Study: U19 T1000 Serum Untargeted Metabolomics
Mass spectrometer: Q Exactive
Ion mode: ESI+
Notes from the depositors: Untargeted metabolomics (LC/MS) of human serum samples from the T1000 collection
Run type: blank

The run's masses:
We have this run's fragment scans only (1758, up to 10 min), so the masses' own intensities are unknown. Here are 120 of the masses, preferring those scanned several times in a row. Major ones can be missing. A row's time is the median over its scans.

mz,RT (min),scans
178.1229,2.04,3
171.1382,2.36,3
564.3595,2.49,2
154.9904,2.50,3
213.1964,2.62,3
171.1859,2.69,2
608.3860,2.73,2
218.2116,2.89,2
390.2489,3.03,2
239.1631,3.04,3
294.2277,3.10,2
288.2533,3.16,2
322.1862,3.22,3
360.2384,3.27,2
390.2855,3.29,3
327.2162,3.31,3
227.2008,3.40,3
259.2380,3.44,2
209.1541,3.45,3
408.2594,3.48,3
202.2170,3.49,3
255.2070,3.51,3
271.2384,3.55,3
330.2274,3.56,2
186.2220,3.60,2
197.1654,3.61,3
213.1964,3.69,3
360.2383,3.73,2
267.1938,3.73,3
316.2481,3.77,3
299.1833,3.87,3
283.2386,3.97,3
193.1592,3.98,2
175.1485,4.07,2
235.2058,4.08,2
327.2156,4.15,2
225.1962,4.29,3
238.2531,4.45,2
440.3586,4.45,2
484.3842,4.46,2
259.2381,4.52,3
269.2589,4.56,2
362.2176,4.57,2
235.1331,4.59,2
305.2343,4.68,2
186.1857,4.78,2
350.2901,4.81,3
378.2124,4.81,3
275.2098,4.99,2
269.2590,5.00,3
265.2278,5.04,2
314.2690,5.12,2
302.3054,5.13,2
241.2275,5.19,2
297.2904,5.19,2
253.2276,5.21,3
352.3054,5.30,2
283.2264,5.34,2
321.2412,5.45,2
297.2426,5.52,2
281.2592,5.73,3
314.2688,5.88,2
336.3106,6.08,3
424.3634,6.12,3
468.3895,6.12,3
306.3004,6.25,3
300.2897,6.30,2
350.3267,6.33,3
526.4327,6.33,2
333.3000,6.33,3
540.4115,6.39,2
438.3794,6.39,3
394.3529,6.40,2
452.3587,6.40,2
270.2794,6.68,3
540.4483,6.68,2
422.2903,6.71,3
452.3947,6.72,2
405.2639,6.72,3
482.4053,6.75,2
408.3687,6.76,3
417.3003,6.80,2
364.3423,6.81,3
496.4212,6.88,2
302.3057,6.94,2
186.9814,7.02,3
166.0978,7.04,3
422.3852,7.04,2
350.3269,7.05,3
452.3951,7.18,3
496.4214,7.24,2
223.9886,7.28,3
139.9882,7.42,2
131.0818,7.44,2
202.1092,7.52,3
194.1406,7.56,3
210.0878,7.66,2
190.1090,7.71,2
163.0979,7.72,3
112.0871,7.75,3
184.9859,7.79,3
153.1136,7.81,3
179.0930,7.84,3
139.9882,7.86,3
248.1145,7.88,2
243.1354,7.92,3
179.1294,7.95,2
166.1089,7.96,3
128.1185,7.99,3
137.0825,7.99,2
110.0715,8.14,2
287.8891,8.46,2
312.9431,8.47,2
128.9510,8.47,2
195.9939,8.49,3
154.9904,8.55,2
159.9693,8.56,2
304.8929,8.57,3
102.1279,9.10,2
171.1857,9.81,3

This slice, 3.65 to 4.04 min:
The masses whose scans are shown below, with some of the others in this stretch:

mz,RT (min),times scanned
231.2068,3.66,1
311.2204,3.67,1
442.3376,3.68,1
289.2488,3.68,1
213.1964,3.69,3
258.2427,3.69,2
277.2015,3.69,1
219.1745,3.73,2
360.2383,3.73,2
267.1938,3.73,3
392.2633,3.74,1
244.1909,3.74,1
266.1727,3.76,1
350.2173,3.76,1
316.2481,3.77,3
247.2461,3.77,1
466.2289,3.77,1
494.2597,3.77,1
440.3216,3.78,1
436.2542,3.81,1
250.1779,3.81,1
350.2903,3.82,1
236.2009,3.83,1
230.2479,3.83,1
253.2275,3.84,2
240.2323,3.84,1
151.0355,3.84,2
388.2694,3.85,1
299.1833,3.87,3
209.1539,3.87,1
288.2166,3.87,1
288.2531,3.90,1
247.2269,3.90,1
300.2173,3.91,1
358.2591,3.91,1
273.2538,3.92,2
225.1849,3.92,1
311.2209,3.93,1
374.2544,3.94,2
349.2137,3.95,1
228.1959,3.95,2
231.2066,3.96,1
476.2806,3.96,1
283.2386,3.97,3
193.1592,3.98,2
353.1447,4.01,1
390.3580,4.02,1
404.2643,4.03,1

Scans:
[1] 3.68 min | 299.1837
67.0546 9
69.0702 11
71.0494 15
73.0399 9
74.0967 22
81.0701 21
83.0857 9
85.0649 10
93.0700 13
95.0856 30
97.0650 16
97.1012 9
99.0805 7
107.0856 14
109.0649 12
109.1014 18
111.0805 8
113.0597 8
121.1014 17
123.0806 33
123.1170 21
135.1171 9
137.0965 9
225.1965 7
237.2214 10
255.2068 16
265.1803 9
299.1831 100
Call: Tentative composition C11H27N2O7+. The call may need more than this one scan.
Peak formulas, by exact mass: 299.1831 = precursor; 137.0965 = C9H13O+; 135.1171 = C10H15+; 123.0806 = C8H11O+; 113.0597 = C6H9O2+; 111.0805 = C7H11O+; 109.1014 = C8H13+; 109.0649 = C7H9O+; 107.0856 = C8H11+; 99.0805 = C6H11O+; 97.1012 = C7H13+; 97.0650 = C6H9O+; 95.0856 = C7H11+; 93.0700 = C7H9+; 85.0649 = C5H9O+; 83.0857 = C6H11+; 81.0701 = C6H9+; 74.0967 = C4H12N+; 73.0399 = C2H5N2O+; 71.0494 = C4H7O+; 69.0702 = C5H9+; 67.0546 = C5H7+
Possible structures for C11H23NO7 [M+NH4]+ (probability): 39% NC(=O)OCCOCCOCCOCCOCCO; 61% none of these

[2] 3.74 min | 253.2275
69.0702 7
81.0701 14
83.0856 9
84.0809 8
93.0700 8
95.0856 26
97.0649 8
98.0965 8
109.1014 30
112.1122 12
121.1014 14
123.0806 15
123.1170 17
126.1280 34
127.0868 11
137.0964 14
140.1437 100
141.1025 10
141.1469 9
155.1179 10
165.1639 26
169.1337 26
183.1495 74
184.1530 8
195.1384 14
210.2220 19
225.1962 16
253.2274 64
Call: Tentative composition C15H29N2O+. The call may need more than this one scan.
Peak formulas, by exact mass: 253.2274 = precursor; 225.1962 = C13H25N2O+; 210.2220 = C14H28N+; 183.1495 = C10H19N2O+; 169.1337 = C9H17N2O+; 165.1639 = C12H21+; 155.1179 = C8H15N2O+; 141.1025 = C7H13N2O+; 140.1437 = C9H18N+; 137.0964 = C9H13O+; 127.0868 = C6H11N2O+; 126.1280 = C8H16N+; 123.0806 = C8H11O+; 112.1122 = C7H14N+; 109.1014 = C8H13+; 98.0965 = C6H12N+; 97.0649 = C6H9O+; 95.0856 = C7H11+; 93.0700 = C7H9+; 84.0809 = C5H10N+; 83.0856 = C6H11+; 81.0701 = C6H9+; 69.0702 = C5H9+

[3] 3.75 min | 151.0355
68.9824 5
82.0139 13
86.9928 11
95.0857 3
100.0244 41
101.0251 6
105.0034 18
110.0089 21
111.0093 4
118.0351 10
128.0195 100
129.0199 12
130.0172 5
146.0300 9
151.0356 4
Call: Reads as magnesium adduct ion (MgC5H7N2O2+).

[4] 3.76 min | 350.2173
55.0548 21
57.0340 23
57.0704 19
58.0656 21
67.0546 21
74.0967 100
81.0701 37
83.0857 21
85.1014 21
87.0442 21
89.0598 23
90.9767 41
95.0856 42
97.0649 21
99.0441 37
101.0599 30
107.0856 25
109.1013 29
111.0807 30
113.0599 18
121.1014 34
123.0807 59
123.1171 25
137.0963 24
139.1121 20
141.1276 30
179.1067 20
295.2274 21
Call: Tentative composition C16H32NO7+.
Peak formulas, by exact mass: 179.1067 = C11H15O2+; 141.1276 = C9H17O+; 139.1121 = C9H15O+; 137.0963 = C9H13O+; 123.0807 = C8H11O+; 113.0599 = C6H9O2+; 111.0807 = C7H11O+; 109.1013 = C8H13+; 107.0856 = C8H11+; 101.0599 = C5H9O2+; 99.0441 = C5H7O2+; 97.0649 = C6H9O+; 95.0856 = C7H11+; 89.0598 = C4H9O2+; 87.0442 = C4H7O2+; 85.1014 = C6H13+; 83.0857 = C6H11+; 81.0701 = C6H9+; 67.0546 = C5H7+; 57.0704 = C4H9+; 57.0340 = C3H5O+; 55.0548 = C4H7+

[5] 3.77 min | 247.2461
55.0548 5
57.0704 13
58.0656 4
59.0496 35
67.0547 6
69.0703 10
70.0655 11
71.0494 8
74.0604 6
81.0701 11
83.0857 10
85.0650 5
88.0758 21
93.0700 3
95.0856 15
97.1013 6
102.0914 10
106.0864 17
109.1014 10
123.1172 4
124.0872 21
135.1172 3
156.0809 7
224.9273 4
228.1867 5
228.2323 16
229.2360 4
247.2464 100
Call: Tentative composition C14H32NO2+. The selected precursor is its M+1 isotope peak.

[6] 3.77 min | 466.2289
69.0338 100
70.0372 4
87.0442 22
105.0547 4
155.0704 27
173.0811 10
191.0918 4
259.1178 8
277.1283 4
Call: [M+NH4]+ of C20H32O11; best candidate, uncertain: CC(O)CC(=O)OC(C)CC(=O)OC(C)CC(=O)OC(C)CC(=O)OC(C)CC(=O)O. Likely class: Carboxylic acids and derivatives.
Peak formulas, by exact mass: 259.1178 = C12H19O6+; 191.0918 = C8H15O5+; 173.0811 = C8H13O4+; 155.0704 = C8H11O3+; 87.0442 = C4H7O2+; 69.0338 = C4H5O+
Possible structures for C20H32O11 [M+NH4]+ (probability): 67% CC(O)CC(=O)OC(C)CC(=O)OC(C)CC(=O)OC(C)CC(=O)OC(C)CC(=O)O; 33% none of these

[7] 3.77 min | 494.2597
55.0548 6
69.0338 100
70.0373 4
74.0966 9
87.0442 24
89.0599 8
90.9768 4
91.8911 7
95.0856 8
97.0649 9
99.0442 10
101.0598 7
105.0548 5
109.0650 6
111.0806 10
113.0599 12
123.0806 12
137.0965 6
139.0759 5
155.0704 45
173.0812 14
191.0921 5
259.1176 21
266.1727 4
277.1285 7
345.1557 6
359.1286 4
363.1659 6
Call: Tentative composition C22H40NO11+.
Peak formulas, by exact mass: 363.1659 = C16H27O9+; 345.1557 = C16H25O8+; 277.1285 = C12H21O7+; 259.1176 = C12H19O6+; 191.0921 = C8H15O5+; 173.0812 = C8H13O4+; 155.0704 = C8H11O3+; 139.0759 = C8H11O2+; 137.0965 = C9H13O+; 123.0806 = C8H11O+; 113.0599 = C6H9O2+; 111.0806 = C7H11O+; 109.0650 = C7H9O+; 105.0548 = C4H9O3+; 101.0598 = C5H9O2+; 99.0442 = C5H7O2+; 97.0649 = C6H9O+; 95.0856 = C7H11+; 89.0599 = C4H9O2+; 87.0442 = C4H7O2+; 74.0966 = C4H12N+; 69.0338 = C4H5O+; 55.0548 = C4H7+

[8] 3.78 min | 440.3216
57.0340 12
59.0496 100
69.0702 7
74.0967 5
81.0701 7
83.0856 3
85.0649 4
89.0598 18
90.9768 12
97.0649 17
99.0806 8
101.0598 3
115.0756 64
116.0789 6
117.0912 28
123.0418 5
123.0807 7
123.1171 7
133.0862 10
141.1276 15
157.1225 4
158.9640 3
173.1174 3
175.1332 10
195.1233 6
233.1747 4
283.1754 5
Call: C21H46NO8+; most likely C21H42O8 as [M+NH4]+. No structure assigned. Likely class: Organooxygen compounds.
Peak formulas, by exact mass: 283.1754 = C12H27O7+; 195.1233 = C8H19O5+; 175.1332 = C9H19O3+; 141.1276 = C9H17O+; 133.0862 = C6H13O3+; 123.0807 = C8H11O+; 117.0912 = C6H13O2+; 115.0756 = C6H11O2+; 99.0806 = C6H11O+; 97.0649 = C6H9O+; 89.0598 = C4H9O2+; 85.0649 = C5H9O+; 81.0701 = C6H9+; 69.0702 = C5H9+; 59.0496 = C3H7O+; 57.0340 = C3H5O+
Possible structures for C21H42O8 [M+NH4]+ (probability): 10% CC(O)COC(C)COC(C)COC(C)COC(C)COC(C)COCC1CO1 (in silico); 3% CC(=O)COC(C)COC(C)COC(C)COC(C)COC(C)COC(C)CO (in silico); 87% none of these

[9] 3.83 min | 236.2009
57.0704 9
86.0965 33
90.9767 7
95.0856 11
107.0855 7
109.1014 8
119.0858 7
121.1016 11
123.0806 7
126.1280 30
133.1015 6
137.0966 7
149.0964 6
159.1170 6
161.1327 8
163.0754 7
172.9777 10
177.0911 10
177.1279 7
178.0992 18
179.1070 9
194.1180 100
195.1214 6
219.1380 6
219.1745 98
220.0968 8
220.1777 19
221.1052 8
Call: Ion formula C15H26NO+; adduct and structure open.
Peak formulas, by exact mass: 219.1745 = C15H23O+; 177.1279 = C12H17O+; 161.1327 = C12H17+; 159.1170 = C12H15+; 149.0964 = C10H13O+; 137.0966 = C9H13O+; 133.1015 = C10H13+; 123.0806 = C8H11O+; 119.0858 = C9H11+; 109.1014 = C8H13+; 107.0855 = C8H11+; 95.0856 = C7H11+; 57.0704 = C4H9+

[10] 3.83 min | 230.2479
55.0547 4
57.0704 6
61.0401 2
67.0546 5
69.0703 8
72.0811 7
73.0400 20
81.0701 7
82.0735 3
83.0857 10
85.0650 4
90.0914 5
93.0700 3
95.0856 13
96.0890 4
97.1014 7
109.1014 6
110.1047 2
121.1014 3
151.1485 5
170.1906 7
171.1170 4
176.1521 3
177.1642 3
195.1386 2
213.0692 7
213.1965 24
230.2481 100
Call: Tentative composition C14H32NO+.
Peak formulas, by exact mass: 230.2481 = precursor; 170.1906 = C11H24N+; 109.1014 = C8H13+; 97.1014 = C7H13+; 95.0856 = C7H11+; 90.0914 = C4H12NO+; 85.0650 = C5H9O+; 83.0857 = C6H11+; 81.0701 = C6H9+; 72.0811 = C4H10N+; 69.0703 = C5H9+; 67.0546 = C5H7+; 57.0704 = C4H9+; 55.0547 = C4H7+

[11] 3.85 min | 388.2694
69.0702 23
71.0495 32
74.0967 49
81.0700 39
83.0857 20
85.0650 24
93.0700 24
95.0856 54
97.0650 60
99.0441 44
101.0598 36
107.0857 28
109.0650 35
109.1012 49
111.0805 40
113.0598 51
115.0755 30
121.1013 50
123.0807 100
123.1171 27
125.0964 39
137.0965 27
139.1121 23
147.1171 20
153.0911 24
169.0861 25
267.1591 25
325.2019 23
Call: Ion formula C20H38NO6+; adduct and structure open.
Peak formulas, by exact mass: 325.2019 = C18H29O5+; 169.0861 = C9H13O3+; 153.0911 = C9H13O2+; 147.1171 = C11H15+; 139.1121 = C9H15O+; 137.0965 = C9H13O+; 125.0964 = C8H13O+; 123.0807 = C8H11O+; 115.0755 = C6H11O2+; 113.0598 = C6H9O2+; 111.0805 = C7H11O+; 109.1012 = C8H13+; 109.0650 = C7H9O+; 107.0857 = C8H11+; 101.0598 = C5H9O2+; 99.0441 = C5H7O2+; 97.0650 = C6H9O+; 95.0856 = C7H11+; 93.0700 = C7H9+; 85.0650 = C5H9O+; 83.0857 = C6H11+; 81.0700 = C6H9+; 71.0495 = C4H7O+; 69.0702 = C5H9+

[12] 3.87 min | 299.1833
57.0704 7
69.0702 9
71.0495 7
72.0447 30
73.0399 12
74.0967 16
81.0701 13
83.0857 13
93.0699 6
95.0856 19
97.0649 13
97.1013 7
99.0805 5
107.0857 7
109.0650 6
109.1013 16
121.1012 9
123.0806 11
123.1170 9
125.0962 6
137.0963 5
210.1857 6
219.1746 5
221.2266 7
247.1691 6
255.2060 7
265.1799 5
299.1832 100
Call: C14H28NaO5+; most likely C14H28O5 as [M+Na]+. No structure assigned. This ion alone may not settle the call.
Peak formulas, by exact mass: 299.1832 = precursor; 137.0963 = C9H13O+; 125.0962 = C8H13O+; 123.0806 = C8H11O+; 109.1013 = C8H13+; 109.0650 = C7H9O+; 107.0857 = C8H11+; 99.0805 = C6H11O+; 97.1013 = C7H13+; 97.0649 = C6H9O+; 95.0856 = C7H11+; 93.0699 = C7H9+; 83.0857 = C6H11+; 81.0701 = C6H9+; 71.0495 = C4H7O+; 69.0702 = C5H9+; 57.0704 = C4H9+

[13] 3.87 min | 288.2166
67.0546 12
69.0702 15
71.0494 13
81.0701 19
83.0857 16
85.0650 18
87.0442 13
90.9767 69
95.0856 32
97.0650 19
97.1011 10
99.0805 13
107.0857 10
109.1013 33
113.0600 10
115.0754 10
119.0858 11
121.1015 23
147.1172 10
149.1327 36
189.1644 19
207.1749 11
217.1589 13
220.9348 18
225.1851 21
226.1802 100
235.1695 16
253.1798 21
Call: Ion formula C15H30NO4+; adduct and structure open.
Peak formulas, by exact mass: 253.1798 = C15H25O3+; 235.1695 = C15H23O2+; 226.1802 = C13H24NO2+; 225.1851 = C14H25O2+; 217.1589 = C15H21O+; 207.1749 = C14H23O+; 189.1644 = C14H21+; 149.1327 = C11H17+; 147.1172 = C11H15+; 119.0858 = C9H11+; 115.0754 = C6H11O2+; 113.0600 = C6H9O2+; 109.1013 = C8H13+; 107.0857 = C8H11+; 99.0805 = C6H11O+; 97.1011 = C7H13+; 97.0650 = C6H9O+; 95.0856 = C7H11+; 87.0442 = C4H7O2+; 85.0650 = C5H9O+; 83.0857 = C6H11+; 81.0701 = C6H9+; 71.0494 = C4H7O+; 69.0702 = C5H9+; 67.0546 = C5H7+

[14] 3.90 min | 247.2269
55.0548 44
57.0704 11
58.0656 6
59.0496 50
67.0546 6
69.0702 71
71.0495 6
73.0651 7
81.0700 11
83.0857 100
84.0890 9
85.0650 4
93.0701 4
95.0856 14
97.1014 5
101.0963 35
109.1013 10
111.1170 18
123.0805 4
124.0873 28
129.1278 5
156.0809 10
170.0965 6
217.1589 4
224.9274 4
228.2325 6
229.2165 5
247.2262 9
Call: C14H31O3+; most likely C14H30O3 as [M+H]+. No structure assigned.
Peak formulas, by exact mass: 247.2262 = precursor; 229.2165 = C14H29O2+; 129.1278 = C8H17O+; 111.1170 = C8H15+; 109.1013 = C8H13+; 101.0963 = C6H13O+; 97.1014 = C7H13+; 95.0856 = C7H11+; 83.0857 = C6H11+; 81.0700 = C6H9+; 73.0651 = C4H9O+; 71.0495 = C4H7O+; 69.0702 = C5H9+; 67.0546 = C5H7+; 59.0496 = C3H7O+; 57.0704 = C4H9+; 55.0548 = C4H7+

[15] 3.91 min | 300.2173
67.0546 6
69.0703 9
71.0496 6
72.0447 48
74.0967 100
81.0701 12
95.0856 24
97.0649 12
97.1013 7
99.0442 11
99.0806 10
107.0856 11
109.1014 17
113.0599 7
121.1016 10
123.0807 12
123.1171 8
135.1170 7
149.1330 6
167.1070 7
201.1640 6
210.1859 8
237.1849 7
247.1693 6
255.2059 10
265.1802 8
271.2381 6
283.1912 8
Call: Ion formula C16H30NO4+; adduct and structure open.
Peak formulas, by exact mass: 283.1912 = C16H27O4+; 265.1802 = C16H25O3+; 247.1693 = C16H23O2+; 237.1849 = C15H25O2+; 210.1859 = C13H24NO+; 201.1640 = C15H21+; 167.1070 = C10H15O2+; 149.1330 = C11H17+; 135.1170 = C10H15+; 123.0807 = C8H11O+; 113.0599 = C6H9O2+; 109.1014 = C8H13+; 107.0856 = C8H11+; 99.0806 = C6H11O+; 99.0442 = C5H7O2+; 97.1013 = C7H13+; 97.0649 = C6H9O+; 95.0856 = C7H11+; 81.0701 = C6H9+; 71.0496 = C4H7O+; 69.0703 = C5H9+; 67.0546 = C5H7+

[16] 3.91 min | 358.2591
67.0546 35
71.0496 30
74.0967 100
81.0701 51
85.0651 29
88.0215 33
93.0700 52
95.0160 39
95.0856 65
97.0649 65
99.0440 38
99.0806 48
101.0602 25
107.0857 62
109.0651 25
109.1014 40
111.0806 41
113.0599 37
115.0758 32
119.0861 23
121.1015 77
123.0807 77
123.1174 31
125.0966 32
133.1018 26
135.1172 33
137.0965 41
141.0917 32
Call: Ion formula C19H36NO5+; adduct and structure open.
Peak formulas, by exact mass: 141.0917 = C8H13O2+; 137.0965 = C9H13O+; 135.1172 = C10H15+; 133.1018 = C10H13+; 125.0966 = C8H13O+; 123.0807 = C8H11O+; 119.0861 = C9H11+; 115.0758 = C6H11O2+; 113.0599 = C6H9O2+; 111.0806 = C7H11O+; 109.1014 = C8H13+; 109.0651 = C7H9O+; 107.0857 = C8H11+; 101.0602 = C5H9O2+; 99.0806 = C6H11O+; 99.0440 = C5H7O2+; 97.0649 = C6H9O+; 95.0856 = C7H11+; 93.0700 = C7H9+; 85.0651 = C5H9O+; 81.0701 = C6H9+; 71.0496 = C4H7O+; 67.0546 = C5H7+

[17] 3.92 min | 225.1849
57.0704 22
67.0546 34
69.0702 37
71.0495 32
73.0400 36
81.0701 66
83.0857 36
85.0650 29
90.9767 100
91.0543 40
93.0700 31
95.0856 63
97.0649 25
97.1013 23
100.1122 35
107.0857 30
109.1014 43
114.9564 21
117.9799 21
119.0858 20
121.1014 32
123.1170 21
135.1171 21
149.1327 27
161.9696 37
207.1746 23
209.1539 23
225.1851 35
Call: Ion formula C14H25O2+; adduct and structure open.
Peak formulas, by exact mass: 225.1851 = precursor; 209.1539 = C13H21O2+; 207.1746 = C14H23O+; 149.1327 = C11H17+; 135.1171 = C10H15+; 119.0858 = C9H11+; 109.1014 = C8H13+; 107.0857 = C8H11+; 97.1013 = C7H13+; 97.0649 = C6H9O+; 95.0856 = C7H11+; 93.0700 = C7H9+; 91.0543 = C7H7+; 85.0650 = C5H9O+; 83.0857 = C6H11+; 81.0701 = C6H9+; 71.0495 = C4H7O+; 69.0702 = C5H9+; 67.0546 = C5H7+; 57.0704 = C4H9+

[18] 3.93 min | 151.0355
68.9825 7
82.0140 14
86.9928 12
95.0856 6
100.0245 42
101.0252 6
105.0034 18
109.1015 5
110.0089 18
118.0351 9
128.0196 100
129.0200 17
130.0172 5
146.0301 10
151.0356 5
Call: Reads as magnesium adduct ion (MgC5H7N2O2+).

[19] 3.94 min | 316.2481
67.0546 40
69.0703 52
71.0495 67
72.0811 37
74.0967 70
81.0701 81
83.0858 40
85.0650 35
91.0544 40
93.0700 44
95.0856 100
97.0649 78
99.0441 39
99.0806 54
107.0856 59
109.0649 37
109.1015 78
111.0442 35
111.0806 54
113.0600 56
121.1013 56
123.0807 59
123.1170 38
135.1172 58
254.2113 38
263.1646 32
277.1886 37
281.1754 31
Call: Tentative composition C17H34NO4+.
Peak formulas, by exact mass: 254.2113 = C15H28NO2+; 135.1172 = C10H15+; 123.0807 = C8H11O+; 113.0600 = C6H9O2+; 111.0806 = C7H11O+; 111.0442 = C6H7O2+; 109.1015 = C8H13+; 109.0649 = C7H9O+; 107.0856 = C8H11+; 99.0806 = C6H11O+; 99.0441 = C5H7O2+; 97.0649 = C6H9O+; 95.0856 = C7H11+; 93.0700 = C7H9+; 91.0544 = C7H7+; 85.0650 = C5H9O+; 83.0858 = C6H11+; 81.0701 = C6H9+; 71.0495 = C4H7O+; 69.0703 = C5H9+; 67.0546 = C5H7+

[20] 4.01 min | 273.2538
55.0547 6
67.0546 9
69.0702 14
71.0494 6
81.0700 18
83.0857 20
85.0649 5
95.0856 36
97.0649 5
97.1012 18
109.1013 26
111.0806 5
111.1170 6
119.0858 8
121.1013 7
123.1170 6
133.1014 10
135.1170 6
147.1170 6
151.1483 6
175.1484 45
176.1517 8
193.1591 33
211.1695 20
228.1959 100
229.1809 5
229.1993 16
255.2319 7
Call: Precursor loses C2H7N to 228.1959. Low-mass fragments fit 151.1483 C11H19+, 111.1170 C8H15+, 109.1013 C8H13+, 97.1012 C7H13+, 95.0856 C7H11+, 83.0857 C6H11+, 81.0700 C6H9+, 69.0702 C5H9+, 67.0546 C5H7+, 55.0547 C4H7+. Candidate ion formulas, none certain: C15H33N2O2+ 0.09. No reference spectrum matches.

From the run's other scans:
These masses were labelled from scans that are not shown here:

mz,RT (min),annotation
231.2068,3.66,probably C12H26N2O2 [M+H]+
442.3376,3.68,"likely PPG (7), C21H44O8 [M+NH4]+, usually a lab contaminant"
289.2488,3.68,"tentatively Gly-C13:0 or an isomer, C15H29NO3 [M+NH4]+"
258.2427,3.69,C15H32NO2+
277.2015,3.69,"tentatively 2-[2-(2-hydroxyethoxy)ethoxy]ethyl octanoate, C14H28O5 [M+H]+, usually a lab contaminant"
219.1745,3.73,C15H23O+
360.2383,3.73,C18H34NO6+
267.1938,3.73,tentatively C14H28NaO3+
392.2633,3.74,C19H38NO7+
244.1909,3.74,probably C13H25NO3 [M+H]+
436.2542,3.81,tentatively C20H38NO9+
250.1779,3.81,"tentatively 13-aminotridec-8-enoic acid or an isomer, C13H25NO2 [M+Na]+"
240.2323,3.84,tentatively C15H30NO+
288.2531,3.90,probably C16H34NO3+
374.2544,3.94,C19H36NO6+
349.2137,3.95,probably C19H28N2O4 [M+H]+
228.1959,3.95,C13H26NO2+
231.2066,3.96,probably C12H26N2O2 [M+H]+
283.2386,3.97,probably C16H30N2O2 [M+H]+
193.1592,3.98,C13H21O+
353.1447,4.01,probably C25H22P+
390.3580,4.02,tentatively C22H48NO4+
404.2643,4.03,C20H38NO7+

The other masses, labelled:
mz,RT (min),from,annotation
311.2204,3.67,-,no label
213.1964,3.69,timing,probably [M+H-H2O]+ of the molecule that gives 231.2068 (C12H26N2O2)
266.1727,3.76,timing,probably [M+Na]+ of the molecule that gives 244.1909 (C13H25NO3)
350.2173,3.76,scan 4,tentatively C16H32NO7+
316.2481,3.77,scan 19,tentatively C17H34NO4+
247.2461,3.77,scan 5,perhaps an isotope peak of C14H32NO2+
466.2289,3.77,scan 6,"tentatively CC(O)CC(=O)OC(C)CC(=O)OC(C)CC(=O)OC(C)CC(=O)OC(C)CC(=O)O, C20H32O11 [M+NH4]+"
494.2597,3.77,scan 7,tentatively C22H40NO11+
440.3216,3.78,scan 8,probably C21H42O8 [M+NH4]+
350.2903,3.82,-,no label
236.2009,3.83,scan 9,C15H26NO+
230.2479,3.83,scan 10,tentatively C14H32NO+
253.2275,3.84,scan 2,tentatively C15H29N2O+
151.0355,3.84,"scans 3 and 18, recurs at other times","probably a magnesium adduct ion (perhaps background, or a peak's tail)"
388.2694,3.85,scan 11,C20H38NO6+
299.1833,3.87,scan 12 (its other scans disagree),probably C14H28O5 [M+Na]+
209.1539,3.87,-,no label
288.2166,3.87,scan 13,C15H30NO4+
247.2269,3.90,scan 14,probably C14H30O3 [M+H]+
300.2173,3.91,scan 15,C16H30NO4+
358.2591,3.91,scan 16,C19H36NO5+
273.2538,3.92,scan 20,no label
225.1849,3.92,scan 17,C14H25O2+
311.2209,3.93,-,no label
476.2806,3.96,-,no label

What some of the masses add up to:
- At 3.66 min, 2 masses probably come from one molecule, C12H26N2O2: 231.2068 [M+H]+ and 213.1964 [M+H-H2O]+.
- At 3.74 min, 2 masses probably come from one molecule, C13H25NO3: 244.1909 [M+H]+ and 266.1727 [M+Na]+.